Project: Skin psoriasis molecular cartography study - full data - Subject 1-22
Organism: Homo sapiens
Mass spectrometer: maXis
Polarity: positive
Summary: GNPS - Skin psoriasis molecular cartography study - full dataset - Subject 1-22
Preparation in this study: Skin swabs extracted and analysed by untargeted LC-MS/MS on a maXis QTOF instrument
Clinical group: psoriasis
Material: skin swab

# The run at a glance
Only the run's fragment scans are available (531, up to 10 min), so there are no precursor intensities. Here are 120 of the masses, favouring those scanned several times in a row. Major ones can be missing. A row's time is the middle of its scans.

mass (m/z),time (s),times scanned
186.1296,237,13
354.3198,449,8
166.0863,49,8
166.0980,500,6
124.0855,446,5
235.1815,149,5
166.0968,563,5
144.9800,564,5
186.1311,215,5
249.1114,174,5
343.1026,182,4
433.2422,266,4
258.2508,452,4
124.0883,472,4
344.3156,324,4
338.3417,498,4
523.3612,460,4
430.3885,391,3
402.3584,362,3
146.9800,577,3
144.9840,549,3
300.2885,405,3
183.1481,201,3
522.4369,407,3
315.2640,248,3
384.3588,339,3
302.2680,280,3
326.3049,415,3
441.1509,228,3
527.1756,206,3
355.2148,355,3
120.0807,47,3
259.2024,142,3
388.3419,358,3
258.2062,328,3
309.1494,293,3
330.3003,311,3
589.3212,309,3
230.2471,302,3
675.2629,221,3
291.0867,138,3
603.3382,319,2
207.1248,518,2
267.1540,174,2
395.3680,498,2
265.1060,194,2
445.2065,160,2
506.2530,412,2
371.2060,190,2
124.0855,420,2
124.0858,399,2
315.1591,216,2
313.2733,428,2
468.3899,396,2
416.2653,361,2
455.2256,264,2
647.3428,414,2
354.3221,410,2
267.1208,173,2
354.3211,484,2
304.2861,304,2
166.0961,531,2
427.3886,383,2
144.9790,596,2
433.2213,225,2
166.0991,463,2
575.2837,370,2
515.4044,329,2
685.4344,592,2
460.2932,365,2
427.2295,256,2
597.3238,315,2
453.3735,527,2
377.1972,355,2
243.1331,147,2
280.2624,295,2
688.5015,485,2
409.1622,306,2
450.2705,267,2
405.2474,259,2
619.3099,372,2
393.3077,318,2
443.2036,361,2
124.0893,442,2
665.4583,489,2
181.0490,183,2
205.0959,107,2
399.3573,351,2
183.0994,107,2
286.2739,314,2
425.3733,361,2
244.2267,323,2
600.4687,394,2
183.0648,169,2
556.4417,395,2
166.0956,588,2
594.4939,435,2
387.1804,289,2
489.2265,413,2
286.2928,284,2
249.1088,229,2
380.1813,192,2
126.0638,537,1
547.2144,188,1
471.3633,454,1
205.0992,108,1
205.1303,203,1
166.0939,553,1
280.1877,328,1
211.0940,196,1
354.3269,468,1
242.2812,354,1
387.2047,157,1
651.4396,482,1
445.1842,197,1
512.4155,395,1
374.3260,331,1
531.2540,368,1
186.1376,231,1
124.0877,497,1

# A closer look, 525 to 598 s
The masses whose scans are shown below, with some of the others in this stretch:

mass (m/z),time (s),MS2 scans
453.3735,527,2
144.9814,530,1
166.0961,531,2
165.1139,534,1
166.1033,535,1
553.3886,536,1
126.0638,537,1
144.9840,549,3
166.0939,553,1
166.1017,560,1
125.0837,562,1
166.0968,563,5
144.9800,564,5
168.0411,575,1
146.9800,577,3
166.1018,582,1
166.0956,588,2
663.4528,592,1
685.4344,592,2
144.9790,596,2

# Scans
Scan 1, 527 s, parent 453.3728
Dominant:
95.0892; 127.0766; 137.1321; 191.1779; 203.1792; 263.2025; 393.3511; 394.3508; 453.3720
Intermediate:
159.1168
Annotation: Ion C31H49O2+, likely [M+H]+ of C31H48O2; structure open.

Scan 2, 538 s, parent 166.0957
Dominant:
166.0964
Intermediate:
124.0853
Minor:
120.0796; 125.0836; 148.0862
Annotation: Ion C8H12N3O+, likely [M+H]+ of C8H11N3O; structure open.

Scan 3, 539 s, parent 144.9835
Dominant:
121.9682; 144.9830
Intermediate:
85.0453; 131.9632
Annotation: Best ion formula, uncertain: C5H2N2NaS+. Much of the strong signal is not assigned to this ion.

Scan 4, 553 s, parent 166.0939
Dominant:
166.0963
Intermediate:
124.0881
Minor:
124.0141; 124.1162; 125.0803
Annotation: Best ion formula, uncertain: C6H13N3NaO+. This scan alone may not settle the call.

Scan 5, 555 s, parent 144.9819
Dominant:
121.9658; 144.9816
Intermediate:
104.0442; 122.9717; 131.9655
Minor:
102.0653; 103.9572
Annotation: Best ion formula, uncertain: C2H7ClO3P+. This scan alone may not settle the call. Much of the strong signal is not assigned to this ion.

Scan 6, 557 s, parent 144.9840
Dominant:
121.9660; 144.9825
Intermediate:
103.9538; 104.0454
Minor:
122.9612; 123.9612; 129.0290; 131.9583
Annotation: Best ion formula, uncertain: C5H2N2NaS+. This scan alone may not settle the call.

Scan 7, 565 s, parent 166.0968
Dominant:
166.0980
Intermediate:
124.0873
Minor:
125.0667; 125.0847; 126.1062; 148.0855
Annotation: Ion C8H12N3O+, likely [M+H]+ of C8H11N3O; structure open.
Ranked candidates for C8H11N3O [M+H]+: N-(2,5-dimethylpyrimidin-4-yl)acetamide, CC(=O)Nc1nc(C)ncc1C (in silico), p=0.09; CC(=O)Nc1cnc(C)nc1C (in silico), p=0.04; CC(=O)Nc1nc(C)cnc1C (in silico), p=0.04; other, p=0.83
Peaks: m/z 124.0873 C6H10N3+ (loss of C2H2O); m/z 148.0855 C8H10N3+ (loss of H2O); m/z 166.0980 precursor

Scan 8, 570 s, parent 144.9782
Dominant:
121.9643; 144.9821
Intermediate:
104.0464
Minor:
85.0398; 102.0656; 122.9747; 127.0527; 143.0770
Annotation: Likely inorganic or metal-containing ion.

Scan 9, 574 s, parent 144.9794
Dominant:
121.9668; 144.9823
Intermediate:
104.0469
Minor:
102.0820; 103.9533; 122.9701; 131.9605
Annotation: Likely inorganic or metal-containing ion.

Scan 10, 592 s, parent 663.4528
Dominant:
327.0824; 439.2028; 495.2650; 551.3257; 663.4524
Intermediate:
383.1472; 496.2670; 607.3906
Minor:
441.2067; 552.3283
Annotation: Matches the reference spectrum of Tris(2,4-di-tert-butylphenyl)phosphate. Formula C42H63O4P, ion [M+H]+, structure CC(C)(C)c1ccc(OP(=O)(Oc2ccc(C(C)(C)C)cc2C(C)(C)C)Oc2ccc(C(C)(C)C)cc2C(C)(C)C)c(C(C)(C)C)c1.
Peaks: m/z 439.2028 C26H32O4P+; m/z 495.2650 C30H40O4P+ (loss of C12H24); m/z 551.3257 C34H48O4P+ (loss of C8H16); m/z 607.3906 C38H56O4P+ (loss of C4H8); m/z 663.4524 precursor

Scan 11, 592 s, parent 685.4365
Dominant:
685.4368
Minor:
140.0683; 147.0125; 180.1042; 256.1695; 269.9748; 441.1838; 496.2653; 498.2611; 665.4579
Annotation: Elutes with scan 10, and together they fit one molecule, C42H63O4P, as [M+H]+ there and [M+Na]+ here. So this ion is probably C42H63NaO4P+.

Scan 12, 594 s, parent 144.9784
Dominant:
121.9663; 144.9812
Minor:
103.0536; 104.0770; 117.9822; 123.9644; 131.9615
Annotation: Likely inorganic or metal-containing ion.

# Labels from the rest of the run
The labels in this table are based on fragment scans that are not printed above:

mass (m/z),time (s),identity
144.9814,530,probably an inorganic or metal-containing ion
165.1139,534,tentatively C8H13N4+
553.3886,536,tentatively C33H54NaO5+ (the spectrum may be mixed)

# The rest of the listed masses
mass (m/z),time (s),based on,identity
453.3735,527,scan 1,probably C31H48O2 [M+H]+
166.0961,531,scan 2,probably C8H11N3O [M+H]+
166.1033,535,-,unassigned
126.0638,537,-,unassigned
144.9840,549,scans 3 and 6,tentatively C5H2N2NaS+ (the spectrum may be mixed)
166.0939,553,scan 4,tentatively C6H13N3NaO+
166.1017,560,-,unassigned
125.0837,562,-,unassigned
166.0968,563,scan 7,probably C8H11N3O [M+H]+
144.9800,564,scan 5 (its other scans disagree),tentatively C2H7ClO3P+ (the spectrum may be mixed)
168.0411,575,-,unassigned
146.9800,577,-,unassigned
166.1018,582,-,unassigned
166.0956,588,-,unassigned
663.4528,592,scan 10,"putatively Tris(2,4-di-tert-butylphenyl)phosphate, C42H63O4P [M+H]+, usually a lab contaminant"
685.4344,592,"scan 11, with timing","probably [M+Na]+ of the molecule that gives 663.4528 (putatively Tris(2,4-di-tert-butylphenyl)phosphate), usually a lab contaminant"
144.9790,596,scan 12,probably an inorganic or metal-containing ion

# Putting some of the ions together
- At 592 s, 2 masses probably come from one molecule, putatively Tris(2,4-di-tert-butylphenyl)phosphate (C42H63O4P), usually a lab contaminant: 663.4528 [M+H]+ and 685.4344 [M+Na]+.